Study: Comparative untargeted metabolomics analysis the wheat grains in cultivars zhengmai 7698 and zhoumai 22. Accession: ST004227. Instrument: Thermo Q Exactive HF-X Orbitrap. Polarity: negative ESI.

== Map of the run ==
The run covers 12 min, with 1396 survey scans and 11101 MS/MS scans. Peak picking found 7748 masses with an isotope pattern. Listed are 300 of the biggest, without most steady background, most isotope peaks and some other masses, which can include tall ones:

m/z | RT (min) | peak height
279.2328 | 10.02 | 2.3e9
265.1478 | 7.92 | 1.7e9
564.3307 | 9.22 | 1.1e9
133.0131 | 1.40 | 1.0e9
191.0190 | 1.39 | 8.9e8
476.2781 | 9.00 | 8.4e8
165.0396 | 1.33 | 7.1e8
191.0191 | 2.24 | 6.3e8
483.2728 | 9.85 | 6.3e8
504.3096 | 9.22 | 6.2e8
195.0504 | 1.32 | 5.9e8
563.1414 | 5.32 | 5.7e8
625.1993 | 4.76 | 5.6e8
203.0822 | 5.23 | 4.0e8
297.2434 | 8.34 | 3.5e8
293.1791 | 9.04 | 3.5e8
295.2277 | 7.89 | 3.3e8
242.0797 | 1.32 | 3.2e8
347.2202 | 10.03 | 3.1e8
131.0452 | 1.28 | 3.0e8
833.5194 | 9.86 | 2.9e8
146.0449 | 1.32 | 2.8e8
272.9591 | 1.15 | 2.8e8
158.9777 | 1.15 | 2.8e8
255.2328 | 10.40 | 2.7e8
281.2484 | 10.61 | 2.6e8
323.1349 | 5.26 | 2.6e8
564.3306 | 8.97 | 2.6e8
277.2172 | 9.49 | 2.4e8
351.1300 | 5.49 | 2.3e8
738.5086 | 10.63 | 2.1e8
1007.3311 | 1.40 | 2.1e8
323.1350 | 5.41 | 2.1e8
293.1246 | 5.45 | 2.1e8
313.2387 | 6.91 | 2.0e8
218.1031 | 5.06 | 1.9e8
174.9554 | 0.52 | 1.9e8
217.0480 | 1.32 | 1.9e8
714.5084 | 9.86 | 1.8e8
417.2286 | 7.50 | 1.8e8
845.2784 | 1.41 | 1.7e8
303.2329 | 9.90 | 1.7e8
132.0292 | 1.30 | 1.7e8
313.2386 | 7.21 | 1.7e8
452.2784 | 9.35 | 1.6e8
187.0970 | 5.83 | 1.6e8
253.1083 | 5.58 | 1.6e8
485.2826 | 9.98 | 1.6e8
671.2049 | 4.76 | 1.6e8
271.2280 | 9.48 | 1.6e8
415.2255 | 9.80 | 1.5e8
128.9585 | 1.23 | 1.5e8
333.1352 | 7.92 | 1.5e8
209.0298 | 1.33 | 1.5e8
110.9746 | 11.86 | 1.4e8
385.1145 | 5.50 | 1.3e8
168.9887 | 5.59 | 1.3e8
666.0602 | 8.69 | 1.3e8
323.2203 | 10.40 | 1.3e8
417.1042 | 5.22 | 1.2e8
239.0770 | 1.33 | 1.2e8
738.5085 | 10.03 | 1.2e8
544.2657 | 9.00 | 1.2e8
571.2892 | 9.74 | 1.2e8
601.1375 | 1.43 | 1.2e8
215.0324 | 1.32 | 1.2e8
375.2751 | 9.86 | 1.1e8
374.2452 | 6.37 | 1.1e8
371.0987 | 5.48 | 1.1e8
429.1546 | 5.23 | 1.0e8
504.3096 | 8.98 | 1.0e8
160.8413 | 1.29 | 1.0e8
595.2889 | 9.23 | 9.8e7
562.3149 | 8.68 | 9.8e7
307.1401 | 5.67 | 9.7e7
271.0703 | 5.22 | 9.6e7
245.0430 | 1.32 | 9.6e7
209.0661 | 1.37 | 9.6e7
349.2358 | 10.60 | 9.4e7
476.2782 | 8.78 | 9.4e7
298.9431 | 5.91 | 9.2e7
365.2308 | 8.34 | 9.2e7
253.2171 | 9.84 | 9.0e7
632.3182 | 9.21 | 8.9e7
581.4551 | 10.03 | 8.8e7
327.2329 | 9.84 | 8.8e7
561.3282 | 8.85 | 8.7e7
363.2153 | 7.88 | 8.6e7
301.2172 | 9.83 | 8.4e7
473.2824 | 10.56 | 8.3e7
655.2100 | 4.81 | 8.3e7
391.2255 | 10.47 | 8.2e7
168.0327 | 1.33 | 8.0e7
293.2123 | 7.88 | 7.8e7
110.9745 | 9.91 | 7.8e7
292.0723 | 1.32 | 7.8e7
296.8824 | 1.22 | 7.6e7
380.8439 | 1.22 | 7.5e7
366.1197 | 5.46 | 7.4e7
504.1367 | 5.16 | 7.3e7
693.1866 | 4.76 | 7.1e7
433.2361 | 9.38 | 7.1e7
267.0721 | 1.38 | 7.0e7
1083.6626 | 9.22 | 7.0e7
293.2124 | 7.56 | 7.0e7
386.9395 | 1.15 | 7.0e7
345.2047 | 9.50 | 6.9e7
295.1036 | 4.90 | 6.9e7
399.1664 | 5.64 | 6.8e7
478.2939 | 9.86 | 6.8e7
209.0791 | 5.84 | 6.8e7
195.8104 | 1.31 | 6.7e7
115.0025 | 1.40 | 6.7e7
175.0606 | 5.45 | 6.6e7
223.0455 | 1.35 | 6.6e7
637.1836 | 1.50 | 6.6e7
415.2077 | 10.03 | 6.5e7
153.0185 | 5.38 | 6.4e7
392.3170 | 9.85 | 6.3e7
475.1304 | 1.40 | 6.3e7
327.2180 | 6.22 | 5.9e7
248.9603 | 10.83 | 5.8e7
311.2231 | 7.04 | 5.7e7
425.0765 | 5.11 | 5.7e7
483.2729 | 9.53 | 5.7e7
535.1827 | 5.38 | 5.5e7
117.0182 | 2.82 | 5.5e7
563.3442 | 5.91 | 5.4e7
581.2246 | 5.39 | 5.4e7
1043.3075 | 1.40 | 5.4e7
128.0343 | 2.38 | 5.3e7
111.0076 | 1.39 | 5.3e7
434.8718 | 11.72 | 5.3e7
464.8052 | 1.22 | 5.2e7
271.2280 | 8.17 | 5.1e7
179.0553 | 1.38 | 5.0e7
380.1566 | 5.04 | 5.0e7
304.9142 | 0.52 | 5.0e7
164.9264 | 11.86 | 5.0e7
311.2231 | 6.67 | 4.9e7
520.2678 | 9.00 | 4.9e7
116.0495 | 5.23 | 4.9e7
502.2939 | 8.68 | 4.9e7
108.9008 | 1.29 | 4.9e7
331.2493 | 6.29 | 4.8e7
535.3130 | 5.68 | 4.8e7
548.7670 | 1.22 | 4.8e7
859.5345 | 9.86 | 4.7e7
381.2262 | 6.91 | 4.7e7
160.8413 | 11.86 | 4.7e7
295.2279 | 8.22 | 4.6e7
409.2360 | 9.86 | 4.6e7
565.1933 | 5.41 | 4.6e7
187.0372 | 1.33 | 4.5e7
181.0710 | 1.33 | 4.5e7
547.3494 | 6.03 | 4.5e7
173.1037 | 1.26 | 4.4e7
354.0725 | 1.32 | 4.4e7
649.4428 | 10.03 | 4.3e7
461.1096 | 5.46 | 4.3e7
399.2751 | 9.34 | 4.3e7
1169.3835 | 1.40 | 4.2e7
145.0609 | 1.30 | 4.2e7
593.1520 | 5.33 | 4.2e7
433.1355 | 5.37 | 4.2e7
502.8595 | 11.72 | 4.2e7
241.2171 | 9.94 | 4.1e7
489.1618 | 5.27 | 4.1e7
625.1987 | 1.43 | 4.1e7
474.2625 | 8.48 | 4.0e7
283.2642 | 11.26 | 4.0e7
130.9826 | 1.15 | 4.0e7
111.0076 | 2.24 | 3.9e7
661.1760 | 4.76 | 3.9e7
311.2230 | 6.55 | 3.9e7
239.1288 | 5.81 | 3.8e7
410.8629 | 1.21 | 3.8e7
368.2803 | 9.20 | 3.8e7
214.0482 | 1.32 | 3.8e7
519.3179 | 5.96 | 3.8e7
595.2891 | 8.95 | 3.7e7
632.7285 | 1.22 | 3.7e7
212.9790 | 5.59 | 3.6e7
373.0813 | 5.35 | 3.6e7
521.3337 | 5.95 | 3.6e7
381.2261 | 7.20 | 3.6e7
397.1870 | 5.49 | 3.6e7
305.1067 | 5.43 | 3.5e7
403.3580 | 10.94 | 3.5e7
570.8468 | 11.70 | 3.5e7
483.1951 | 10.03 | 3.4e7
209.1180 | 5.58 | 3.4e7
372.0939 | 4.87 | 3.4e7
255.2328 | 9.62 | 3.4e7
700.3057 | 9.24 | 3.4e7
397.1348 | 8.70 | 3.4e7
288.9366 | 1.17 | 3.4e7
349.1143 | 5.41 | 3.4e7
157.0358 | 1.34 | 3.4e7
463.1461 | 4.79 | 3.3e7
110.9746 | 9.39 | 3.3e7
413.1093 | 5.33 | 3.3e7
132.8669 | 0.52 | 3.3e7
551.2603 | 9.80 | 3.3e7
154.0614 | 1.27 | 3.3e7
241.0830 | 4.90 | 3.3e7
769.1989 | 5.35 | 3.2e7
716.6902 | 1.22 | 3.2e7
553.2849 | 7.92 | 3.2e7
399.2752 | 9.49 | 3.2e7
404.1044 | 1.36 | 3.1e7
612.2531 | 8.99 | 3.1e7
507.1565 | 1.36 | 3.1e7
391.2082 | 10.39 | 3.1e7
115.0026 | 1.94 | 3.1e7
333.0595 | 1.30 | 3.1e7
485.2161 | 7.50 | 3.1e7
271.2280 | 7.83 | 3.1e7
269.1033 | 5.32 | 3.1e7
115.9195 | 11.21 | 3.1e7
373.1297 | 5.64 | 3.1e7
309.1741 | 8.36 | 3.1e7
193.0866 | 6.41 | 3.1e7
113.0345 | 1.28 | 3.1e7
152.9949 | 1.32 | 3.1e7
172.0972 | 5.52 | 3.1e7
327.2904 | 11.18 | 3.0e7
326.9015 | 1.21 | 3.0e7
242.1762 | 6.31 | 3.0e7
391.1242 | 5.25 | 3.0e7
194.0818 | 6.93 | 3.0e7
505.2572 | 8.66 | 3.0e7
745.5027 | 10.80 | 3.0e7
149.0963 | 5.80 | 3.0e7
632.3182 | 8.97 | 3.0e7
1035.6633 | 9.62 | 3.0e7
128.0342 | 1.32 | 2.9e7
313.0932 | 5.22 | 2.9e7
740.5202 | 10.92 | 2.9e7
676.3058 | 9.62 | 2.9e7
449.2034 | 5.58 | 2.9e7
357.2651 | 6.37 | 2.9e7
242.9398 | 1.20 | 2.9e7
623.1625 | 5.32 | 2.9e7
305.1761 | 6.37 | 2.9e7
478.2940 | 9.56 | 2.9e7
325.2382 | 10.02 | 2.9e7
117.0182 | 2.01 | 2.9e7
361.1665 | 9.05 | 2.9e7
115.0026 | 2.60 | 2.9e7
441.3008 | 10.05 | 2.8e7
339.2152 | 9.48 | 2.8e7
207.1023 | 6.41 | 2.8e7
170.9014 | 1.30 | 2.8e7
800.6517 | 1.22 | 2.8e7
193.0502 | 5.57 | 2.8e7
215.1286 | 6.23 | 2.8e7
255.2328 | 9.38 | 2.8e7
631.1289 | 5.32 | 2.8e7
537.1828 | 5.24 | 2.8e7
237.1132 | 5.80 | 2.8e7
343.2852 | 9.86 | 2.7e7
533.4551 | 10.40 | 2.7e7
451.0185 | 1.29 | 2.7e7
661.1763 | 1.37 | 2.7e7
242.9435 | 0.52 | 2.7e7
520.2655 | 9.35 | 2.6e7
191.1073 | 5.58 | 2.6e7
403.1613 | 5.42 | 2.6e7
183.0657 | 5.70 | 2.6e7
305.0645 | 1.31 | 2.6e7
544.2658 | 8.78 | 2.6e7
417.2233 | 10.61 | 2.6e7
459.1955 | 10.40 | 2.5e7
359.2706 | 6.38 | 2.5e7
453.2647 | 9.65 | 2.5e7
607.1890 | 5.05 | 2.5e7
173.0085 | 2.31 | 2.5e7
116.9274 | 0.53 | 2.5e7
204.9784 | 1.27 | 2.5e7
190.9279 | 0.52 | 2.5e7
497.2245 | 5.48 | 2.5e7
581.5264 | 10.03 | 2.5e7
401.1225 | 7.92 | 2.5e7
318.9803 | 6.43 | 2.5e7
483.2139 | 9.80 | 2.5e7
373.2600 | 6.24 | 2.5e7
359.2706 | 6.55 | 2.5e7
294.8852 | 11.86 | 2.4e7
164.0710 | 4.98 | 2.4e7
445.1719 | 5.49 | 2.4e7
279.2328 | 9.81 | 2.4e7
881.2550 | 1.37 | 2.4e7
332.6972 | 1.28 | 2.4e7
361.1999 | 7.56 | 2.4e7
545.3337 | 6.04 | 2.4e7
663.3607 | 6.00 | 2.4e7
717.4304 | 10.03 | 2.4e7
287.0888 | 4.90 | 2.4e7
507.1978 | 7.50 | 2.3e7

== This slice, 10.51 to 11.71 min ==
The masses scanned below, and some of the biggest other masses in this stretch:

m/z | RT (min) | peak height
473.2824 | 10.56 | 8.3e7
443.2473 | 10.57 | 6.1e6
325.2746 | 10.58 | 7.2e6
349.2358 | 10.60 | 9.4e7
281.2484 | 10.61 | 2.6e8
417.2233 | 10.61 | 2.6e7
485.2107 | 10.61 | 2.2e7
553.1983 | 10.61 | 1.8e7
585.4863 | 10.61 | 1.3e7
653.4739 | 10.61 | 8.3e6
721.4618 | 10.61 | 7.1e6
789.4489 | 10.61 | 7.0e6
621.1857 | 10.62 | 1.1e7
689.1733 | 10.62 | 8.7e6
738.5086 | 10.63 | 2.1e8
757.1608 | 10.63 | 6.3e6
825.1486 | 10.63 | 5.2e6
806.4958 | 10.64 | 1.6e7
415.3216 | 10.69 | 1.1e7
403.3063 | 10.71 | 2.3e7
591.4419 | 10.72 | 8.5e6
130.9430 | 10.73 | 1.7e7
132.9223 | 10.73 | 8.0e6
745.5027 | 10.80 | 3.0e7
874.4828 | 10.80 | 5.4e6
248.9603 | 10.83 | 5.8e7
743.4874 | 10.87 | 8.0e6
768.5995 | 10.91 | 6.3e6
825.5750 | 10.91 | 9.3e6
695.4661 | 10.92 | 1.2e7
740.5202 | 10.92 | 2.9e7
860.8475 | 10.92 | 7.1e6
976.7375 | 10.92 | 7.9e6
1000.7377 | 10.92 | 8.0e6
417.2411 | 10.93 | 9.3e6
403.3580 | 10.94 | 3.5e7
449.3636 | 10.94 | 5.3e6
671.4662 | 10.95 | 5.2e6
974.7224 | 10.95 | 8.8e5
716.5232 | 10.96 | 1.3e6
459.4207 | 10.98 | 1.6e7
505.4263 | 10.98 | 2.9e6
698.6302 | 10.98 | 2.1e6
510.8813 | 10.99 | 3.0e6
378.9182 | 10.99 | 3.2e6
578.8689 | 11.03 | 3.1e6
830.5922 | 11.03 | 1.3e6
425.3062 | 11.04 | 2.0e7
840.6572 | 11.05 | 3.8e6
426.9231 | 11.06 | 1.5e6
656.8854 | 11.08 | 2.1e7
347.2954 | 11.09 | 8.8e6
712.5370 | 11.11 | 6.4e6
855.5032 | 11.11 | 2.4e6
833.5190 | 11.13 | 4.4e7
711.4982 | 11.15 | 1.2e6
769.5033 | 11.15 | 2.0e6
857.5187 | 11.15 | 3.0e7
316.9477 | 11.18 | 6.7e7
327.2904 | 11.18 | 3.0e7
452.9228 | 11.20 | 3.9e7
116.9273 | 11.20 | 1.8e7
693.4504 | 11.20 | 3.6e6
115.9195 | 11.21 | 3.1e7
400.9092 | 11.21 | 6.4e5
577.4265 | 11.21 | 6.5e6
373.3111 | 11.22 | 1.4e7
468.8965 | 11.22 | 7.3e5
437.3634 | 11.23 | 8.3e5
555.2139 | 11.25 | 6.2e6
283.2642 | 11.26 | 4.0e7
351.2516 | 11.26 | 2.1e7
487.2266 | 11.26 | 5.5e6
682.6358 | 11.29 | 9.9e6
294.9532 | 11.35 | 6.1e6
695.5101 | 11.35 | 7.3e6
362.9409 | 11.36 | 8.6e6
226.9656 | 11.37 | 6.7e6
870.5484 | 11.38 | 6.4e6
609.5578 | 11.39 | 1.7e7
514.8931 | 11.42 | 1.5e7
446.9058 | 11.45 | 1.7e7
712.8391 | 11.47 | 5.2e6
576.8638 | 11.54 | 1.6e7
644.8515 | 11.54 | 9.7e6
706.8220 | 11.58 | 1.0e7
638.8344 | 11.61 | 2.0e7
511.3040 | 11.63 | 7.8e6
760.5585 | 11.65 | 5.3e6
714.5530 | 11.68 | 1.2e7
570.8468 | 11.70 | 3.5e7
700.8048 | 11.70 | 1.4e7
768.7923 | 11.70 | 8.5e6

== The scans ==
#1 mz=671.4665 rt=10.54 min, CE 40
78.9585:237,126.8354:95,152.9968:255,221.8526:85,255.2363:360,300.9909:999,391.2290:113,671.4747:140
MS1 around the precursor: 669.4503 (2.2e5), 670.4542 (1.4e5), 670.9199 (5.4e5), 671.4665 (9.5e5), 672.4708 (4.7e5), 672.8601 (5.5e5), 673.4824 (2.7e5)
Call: Best ion formula, uncertain: C37H68O8P-.

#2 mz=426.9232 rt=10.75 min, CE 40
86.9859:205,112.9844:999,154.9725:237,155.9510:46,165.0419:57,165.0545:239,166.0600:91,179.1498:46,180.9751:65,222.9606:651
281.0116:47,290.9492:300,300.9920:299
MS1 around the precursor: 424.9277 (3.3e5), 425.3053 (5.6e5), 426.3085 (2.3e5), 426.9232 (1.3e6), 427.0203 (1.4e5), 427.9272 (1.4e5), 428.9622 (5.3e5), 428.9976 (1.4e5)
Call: Likely inorganic or metal-containing ion.

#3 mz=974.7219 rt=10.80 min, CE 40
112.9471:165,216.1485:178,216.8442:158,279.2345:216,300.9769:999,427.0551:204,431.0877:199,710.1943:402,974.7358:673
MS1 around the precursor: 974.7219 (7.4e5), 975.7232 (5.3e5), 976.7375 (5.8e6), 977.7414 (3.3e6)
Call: Best ion formula, uncertain: C57H101NO9P-.

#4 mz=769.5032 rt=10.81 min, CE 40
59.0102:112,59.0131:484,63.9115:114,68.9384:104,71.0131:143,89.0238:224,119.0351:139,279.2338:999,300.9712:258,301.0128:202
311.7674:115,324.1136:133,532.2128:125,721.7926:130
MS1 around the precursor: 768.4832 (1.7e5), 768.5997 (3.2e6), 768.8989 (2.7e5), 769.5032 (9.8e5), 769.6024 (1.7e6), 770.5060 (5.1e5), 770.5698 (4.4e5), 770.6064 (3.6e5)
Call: Best ion formula, uncertain: C42H74O10P-. The spectrum may be mixed.

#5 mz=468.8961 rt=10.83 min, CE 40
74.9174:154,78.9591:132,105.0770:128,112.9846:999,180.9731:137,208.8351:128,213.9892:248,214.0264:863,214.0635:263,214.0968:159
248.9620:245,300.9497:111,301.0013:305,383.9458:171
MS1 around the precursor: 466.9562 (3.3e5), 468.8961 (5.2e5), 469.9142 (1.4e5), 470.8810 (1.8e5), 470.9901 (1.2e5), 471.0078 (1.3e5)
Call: Likely inorganic or metal-containing ion. This scan alone may not settle the call.

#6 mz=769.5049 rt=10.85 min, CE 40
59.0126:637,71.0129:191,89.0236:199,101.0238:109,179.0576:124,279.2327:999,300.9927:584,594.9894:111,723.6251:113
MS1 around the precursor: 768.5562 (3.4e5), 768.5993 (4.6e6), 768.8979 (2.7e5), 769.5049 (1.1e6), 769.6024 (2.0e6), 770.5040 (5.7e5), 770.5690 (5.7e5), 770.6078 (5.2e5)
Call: Best ion formula, uncertain: C42H74O10P-. This scan alone may not settle the call. The spectrum may be mixed.

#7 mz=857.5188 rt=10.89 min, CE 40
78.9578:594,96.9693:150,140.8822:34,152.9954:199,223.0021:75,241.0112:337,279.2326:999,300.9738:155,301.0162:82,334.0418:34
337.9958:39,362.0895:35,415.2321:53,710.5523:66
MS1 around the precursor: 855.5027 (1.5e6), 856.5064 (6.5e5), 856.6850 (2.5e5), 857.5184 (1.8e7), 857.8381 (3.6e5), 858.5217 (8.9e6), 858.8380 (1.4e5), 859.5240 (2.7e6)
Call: Fragments are those of a phosphatidylinositol. Mass fits PI 18:2_18:2, C45H79O13P, as [M-H]-.
Peaks: 78.9578 O3P-; 96.9693 H2O4P-; 152.9954 C3H6O5P-; 241.0112 C6H10O8P-; 300.9738 C10H6O9P-; 415.2321 C21H35O8-

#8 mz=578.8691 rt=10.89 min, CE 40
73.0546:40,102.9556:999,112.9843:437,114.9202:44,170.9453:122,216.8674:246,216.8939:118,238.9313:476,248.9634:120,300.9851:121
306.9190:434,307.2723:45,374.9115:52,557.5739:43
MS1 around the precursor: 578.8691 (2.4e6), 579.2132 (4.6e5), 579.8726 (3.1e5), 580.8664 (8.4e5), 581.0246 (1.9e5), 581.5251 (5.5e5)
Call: Likely inorganic or metal-containing ion.

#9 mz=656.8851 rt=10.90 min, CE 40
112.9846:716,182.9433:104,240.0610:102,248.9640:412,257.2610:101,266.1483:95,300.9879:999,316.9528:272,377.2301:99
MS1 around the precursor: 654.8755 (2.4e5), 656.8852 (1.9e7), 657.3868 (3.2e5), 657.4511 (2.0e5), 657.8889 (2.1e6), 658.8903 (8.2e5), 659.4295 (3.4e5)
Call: Likely inorganic or metal-containing ion.

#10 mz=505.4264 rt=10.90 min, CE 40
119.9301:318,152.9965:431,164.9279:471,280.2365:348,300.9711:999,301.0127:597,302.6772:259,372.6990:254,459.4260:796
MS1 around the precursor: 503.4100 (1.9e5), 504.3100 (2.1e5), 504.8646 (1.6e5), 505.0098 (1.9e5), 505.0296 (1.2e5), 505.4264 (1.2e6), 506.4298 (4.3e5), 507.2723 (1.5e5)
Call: Best ion formula, uncertain: C32H57O4-. Another ion of the same compound would help confirm this. Some main peaks are unassigned, so the spectrum may be mixed.

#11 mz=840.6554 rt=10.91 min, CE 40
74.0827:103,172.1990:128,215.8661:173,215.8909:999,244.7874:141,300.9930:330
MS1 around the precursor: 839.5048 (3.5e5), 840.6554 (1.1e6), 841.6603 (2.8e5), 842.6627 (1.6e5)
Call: Best ion formula, uncertain: C48H90NO10-. This scan alone may not settle the call. Some main peaks are unassigned, so the spectrum may be mixed.

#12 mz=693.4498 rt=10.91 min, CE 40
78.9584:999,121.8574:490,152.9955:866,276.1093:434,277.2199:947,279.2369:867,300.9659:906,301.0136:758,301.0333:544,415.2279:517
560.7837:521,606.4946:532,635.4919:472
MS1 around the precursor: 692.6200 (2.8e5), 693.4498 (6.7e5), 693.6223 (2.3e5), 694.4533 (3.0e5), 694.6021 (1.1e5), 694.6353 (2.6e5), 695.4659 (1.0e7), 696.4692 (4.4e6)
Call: C39H66O8P-; most likely C39H67O8P as [M-H]-. No structure assigned.

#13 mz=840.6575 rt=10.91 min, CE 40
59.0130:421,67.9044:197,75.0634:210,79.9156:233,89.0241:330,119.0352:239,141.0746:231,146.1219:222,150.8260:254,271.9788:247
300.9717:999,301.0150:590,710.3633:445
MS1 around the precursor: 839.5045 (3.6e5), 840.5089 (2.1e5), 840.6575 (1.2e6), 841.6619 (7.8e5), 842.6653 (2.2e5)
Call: Best ion formula, uncertain: C48H90NO10-. Some main peaks are unassigned, so the spectrum may be mixed.

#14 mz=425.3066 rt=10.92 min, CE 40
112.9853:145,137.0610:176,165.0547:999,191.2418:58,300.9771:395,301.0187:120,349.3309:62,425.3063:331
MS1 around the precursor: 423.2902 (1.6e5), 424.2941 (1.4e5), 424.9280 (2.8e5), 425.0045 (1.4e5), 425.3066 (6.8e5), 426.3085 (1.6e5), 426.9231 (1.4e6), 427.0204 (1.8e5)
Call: C28H41O3-; most likely C28H42O3 as [M-H]-. No structure assigned. This scan alone may not settle the call.
Possible structures for C28H42O3 [M-H]- (probability): CC(C)=CCCC(C)=CCCC(C)=CCCC1(C)CCc2c(C)c(C)c(O)c(O)c2O1, p=8%; CC(C)=CCCC(C)=CCCC(C)=CCCC1(C)CCc2c(CO)c(O)cc(C)c2O1, p=6%; CC(C)=CCCC(C)=CCCC(C)=CCCC1(C)CCc2cc(O)c(CO)c(C)c2O1, p=5%; CC(C)=CCCC(C)=CCCC(C)=CCCC1(C)CC(O)c2cc(O)c(C)c(C)c2O1, p=4%; something else, p=77%
Peaks: 165.0547 C9H9O3-; 425.3063 C28H41O3- precursor

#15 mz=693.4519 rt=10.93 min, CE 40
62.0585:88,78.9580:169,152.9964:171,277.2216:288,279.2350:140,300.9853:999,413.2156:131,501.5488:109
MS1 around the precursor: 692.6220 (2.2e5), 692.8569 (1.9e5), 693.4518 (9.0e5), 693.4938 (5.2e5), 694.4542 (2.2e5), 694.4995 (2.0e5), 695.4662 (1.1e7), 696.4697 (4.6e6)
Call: Composition C39H66O8P-; not identified further. Some main peaks are unassigned, so the spectrum may be mixed.

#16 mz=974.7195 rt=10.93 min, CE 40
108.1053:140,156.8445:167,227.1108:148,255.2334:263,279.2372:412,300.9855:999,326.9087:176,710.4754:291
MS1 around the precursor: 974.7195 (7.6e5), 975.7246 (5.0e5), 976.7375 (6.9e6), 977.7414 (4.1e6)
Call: Best ion formula, uncertain: C57H101NO9P-. This scan alone may not settle the call.

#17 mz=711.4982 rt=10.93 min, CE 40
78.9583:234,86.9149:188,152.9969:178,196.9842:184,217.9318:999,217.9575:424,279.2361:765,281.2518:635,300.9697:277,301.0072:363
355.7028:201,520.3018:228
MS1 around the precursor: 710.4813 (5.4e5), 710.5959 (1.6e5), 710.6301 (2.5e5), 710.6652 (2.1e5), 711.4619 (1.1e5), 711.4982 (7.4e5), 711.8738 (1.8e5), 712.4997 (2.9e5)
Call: Best ion formula, uncertain: C40H72O8P-. Some main peaks are unassigned, so the spectrum may be mixed.

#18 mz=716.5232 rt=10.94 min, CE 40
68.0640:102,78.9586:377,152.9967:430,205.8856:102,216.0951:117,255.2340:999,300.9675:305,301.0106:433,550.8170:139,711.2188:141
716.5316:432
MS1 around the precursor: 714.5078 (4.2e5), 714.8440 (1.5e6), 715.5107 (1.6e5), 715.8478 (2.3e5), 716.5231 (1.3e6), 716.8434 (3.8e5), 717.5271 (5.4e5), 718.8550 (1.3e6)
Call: Best ion formula, uncertain: C39H75NO8P-. This scan alone may not settle the call.

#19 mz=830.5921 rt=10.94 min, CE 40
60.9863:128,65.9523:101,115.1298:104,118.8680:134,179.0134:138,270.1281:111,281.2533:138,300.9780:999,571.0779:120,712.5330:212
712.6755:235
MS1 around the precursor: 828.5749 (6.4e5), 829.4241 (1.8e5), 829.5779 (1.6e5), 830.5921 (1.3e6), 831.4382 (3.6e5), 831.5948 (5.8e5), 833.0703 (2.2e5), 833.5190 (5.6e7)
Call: Best ion formula, uncertain: C45H85NO10P-.

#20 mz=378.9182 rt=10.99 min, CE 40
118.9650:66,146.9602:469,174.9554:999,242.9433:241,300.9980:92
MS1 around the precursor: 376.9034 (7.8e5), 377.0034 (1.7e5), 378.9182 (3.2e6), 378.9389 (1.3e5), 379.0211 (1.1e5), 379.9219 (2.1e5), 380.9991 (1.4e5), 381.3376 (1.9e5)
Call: Likely inorganic or metal-containing ion.

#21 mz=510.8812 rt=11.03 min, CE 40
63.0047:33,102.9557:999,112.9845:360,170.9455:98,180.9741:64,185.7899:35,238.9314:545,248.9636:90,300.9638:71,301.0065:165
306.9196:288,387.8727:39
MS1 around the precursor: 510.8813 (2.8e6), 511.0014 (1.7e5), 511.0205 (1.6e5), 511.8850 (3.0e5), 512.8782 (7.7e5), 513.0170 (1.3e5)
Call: Likely inorganic or metal-containing ion.

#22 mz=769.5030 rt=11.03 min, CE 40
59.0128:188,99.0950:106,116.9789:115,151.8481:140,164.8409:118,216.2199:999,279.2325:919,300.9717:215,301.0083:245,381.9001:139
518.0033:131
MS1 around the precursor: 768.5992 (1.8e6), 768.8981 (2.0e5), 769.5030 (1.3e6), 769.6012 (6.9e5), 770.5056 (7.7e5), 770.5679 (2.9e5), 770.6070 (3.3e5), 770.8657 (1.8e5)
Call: Best ion formula, uncertain: C42H74O10P-. Some main peaks are unassigned, so the spectrum may be mixed.

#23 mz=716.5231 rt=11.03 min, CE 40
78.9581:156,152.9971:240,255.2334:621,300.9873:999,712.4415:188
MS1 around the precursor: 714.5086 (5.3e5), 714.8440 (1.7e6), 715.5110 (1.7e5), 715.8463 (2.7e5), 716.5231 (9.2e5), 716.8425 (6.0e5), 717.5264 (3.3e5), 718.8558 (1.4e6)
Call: Best ion formula, uncertain: C39H75NO8P-.

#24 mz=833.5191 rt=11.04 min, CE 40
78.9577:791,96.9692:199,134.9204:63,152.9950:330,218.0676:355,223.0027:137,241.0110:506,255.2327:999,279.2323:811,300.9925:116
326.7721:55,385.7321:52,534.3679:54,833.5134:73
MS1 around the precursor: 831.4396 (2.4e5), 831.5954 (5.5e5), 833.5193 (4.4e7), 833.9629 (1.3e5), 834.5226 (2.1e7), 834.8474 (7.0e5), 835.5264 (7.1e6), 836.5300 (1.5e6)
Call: phosphatidylinositol; PI 16:0_18:2; C43H79O13P; [M-H]-. Chain lengths come from the fragments; sn-positions and double-bond positions are open.
Peaks: 78.9577 O3P-; 96.9692 H2O4P-; 152.9950 C3H6O5P-; 241.0110 C6H10O8P-; 833.5134 C43H78O13P- precursor

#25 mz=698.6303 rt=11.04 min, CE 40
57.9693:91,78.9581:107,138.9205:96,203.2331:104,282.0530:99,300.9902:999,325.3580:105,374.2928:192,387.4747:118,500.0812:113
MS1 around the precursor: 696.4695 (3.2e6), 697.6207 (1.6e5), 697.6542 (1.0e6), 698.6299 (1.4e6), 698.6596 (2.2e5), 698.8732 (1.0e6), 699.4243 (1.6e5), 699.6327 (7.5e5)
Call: Best ion formula, uncertain: C42H84NO6-. Some main peaks are unassigned, so the spectrum may be mixed.

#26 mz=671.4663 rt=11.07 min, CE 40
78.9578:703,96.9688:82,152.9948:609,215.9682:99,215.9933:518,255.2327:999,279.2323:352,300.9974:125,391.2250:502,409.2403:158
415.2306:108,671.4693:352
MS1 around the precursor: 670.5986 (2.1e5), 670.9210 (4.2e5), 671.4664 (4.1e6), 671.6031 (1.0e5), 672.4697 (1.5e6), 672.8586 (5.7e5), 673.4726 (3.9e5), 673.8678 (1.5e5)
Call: The fragments point to phosphatidic acid: PA 16:0_18:2, C37H69O8P, [M-H]-. Chain lengths come from the fragments; sn-positions and double-bond positions are open.
Peaks: 78.9578 O3P-; 96.9688 H2O4P-; 152.9948 C3H6O5P-; 279.2323 C18H31O2-; 671.4693 C37H68O8P- precursor

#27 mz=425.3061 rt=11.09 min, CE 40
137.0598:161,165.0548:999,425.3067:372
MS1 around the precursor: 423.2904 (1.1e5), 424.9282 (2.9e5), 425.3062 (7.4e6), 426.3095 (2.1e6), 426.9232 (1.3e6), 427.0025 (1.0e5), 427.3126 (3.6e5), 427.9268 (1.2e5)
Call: C28H41O3-; most likely C28H42O3 as [M-H]-. No structure assigned. Class: Prenol lipids.
Peaks: 137.0598 C8H9O2-; 165.0548 C9H9O3-; 425.3067 C28H41O3- precursor

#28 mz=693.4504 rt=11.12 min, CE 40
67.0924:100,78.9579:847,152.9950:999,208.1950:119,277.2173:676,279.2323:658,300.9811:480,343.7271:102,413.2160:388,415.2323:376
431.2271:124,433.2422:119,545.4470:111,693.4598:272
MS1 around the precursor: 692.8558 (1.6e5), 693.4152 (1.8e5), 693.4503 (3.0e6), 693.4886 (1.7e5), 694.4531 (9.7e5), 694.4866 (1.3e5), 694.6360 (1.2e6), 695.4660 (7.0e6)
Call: PA 18:2_18:3, C39H67O8P, [M-H]-; phosphatidic acid by its class-specific fragments. Double-bond positions are not determined.
Peaks: 78.9579 O3P-; 152.9950 C3H6O5P-

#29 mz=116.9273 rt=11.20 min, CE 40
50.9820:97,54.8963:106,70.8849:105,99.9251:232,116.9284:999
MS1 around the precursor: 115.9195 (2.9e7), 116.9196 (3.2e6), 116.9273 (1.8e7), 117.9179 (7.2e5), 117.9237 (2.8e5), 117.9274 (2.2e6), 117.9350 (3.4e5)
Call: Likely inorganic or metal-containing ion.

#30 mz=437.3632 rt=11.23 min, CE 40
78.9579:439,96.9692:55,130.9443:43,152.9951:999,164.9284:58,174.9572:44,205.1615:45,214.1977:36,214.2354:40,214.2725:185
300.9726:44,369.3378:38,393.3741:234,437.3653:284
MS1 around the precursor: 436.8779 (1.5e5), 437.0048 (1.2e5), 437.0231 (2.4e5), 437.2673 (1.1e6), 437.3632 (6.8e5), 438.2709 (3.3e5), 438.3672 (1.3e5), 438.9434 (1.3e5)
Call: Best ion formula, uncertain: C27H49O4-. This scan alone may not settle the call. Some main peaks are unassigned, so the spectrum may be mixed. The spectrum may be mixed.

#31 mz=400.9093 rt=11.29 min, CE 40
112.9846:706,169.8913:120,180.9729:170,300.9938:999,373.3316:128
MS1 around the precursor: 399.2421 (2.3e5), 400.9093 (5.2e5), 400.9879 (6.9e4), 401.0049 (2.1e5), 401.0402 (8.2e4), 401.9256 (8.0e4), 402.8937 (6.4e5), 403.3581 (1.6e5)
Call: Likely inorganic or metal-containing ion. This scan alone may not settle the call.

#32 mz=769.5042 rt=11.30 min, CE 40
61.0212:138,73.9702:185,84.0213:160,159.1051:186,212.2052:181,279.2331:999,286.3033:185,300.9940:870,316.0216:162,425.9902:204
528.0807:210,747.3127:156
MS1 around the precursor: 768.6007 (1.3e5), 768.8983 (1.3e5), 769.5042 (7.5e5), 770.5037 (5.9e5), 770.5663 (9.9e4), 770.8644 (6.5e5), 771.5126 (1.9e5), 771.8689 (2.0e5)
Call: Best ion formula, uncertain: C42H74O10P-. Some main peaks are unassigned, so the spectrum may be mixed.

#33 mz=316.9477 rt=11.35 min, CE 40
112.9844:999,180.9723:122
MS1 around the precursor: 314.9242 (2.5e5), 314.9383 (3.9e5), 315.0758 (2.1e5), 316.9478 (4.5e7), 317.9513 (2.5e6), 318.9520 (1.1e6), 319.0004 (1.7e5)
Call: Reads as salt cluster ion (C5HO6F6Na2-).

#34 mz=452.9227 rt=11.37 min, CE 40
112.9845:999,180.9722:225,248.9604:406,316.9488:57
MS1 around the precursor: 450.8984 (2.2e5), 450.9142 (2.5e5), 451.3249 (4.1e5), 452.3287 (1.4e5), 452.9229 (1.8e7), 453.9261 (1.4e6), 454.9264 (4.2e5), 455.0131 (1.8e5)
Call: Likely inorganic or metal-containing ion.

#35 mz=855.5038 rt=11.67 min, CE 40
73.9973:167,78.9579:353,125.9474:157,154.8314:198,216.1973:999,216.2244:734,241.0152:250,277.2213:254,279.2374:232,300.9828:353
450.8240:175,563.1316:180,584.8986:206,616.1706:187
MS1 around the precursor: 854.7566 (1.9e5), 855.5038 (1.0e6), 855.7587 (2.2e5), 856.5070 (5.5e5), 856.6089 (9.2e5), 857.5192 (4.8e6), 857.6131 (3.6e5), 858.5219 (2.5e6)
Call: Best ion formula, uncertain: C45H76O13P-. Some main peaks are unassigned, so the spectrum may be mixed.

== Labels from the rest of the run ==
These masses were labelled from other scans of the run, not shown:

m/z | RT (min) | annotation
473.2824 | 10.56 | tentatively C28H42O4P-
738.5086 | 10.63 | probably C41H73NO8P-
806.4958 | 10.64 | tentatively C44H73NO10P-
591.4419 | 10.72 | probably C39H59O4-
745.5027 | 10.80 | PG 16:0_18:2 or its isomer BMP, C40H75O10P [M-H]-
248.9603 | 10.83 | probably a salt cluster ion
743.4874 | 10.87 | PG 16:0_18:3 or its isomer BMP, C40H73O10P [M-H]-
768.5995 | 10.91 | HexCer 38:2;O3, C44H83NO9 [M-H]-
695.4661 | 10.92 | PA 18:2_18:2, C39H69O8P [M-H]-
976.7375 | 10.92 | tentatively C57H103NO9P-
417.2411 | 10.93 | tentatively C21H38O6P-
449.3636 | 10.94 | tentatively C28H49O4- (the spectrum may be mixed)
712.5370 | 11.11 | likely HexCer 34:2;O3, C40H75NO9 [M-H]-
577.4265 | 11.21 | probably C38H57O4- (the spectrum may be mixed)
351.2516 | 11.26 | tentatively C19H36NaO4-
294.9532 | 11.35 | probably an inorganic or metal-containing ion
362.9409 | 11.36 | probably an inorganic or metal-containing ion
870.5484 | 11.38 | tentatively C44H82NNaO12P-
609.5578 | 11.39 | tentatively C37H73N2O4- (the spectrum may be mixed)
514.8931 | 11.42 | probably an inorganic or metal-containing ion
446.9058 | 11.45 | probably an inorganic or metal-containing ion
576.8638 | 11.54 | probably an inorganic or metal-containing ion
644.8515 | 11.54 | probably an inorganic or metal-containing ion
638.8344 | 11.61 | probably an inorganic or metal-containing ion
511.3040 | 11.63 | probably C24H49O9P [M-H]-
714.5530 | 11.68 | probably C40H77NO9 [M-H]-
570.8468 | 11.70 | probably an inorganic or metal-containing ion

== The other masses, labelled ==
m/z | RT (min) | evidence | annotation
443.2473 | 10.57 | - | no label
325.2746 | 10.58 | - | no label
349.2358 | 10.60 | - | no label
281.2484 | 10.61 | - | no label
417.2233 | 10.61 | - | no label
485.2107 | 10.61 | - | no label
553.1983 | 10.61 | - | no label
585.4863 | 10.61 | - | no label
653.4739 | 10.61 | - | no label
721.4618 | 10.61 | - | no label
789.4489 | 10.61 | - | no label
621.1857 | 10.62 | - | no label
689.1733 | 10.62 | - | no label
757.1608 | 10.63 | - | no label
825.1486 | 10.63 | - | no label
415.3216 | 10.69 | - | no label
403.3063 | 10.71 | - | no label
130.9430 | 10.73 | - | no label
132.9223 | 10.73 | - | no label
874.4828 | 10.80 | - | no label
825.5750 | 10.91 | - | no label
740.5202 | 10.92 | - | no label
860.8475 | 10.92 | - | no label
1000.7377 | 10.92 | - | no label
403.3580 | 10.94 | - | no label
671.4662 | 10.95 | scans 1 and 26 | PA 16:0_18:2, C37H69O8P [M-H]-
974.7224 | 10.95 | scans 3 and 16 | tentatively C57H101NO9P-
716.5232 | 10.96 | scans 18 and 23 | tentatively C39H75NO8P-
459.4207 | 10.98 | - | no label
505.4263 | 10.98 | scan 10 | tentatively C32H57O4- (the spectrum may be mixed)
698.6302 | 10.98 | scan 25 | tentatively C42H84NO6- (the spectrum may be mixed)
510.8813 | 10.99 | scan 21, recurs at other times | probably an inorganic or metal-containing ion (perhaps background, or a peak's tail)
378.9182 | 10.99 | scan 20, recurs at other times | probably an inorganic or metal-containing ion (perhaps background, or a peak's tail)
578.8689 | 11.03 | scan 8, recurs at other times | probably an inorganic or metal-containing ion (perhaps background, or a peak's tail)
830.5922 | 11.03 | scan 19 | tentatively C45H85NO10P-
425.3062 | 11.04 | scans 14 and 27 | probably C28H42O3 [M-H]-
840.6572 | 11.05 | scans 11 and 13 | tentatively C48H90NO10- (the spectrum may be mixed)
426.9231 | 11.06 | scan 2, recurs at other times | probably an inorganic or metal-containing ion (perhaps background, or a peak's tail)
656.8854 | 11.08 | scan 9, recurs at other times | probably an inorganic or metal-containing ion (perhaps background, or a peak's tail)
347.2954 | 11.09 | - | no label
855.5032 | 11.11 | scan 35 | tentatively C45H76O13P- (the spectrum may be mixed)
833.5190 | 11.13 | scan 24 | PI 16:0_18:2, C43H79O13P [M-H]-
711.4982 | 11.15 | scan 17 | tentatively C40H72O8P- (the spectrum may be mixed)
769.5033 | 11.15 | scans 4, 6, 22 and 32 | tentatively C42H74O10P- (the spectrum may be mixed)
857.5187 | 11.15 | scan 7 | PI 18:2_18:2, C45H79O13P [M-H]-
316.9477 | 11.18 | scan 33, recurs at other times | probably a salt cluster ion (perhaps background, or a peak's tail)
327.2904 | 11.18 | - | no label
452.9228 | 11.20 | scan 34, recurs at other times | probably an inorganic or metal-containing ion (perhaps background, or a peak's tail)
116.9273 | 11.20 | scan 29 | probably an inorganic or metal-containing ion
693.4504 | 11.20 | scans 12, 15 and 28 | PA 18:2_18:3, C39H67O8P [M-H]-
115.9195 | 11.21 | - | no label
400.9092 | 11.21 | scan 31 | probably an inorganic or metal-containing ion
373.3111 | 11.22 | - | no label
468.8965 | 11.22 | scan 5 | probably an inorganic or metal-containing ion
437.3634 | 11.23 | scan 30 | tentatively C27H49O4- (the spectrum may be mixed)
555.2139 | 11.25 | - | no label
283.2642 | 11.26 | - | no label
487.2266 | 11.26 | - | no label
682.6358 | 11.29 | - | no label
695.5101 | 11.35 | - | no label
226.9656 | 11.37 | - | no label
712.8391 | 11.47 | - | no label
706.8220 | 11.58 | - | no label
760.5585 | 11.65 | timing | probably [M+HCOO]- of the molecule that gives 714.5530 (C40H77NO9)
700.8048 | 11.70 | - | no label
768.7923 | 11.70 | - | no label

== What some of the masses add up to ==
- At 11.68 min, 2 masses probably come from one molecule, C40H77NO9: 714.5530 [M-H]- and 760.5585 [M+HCOO]-.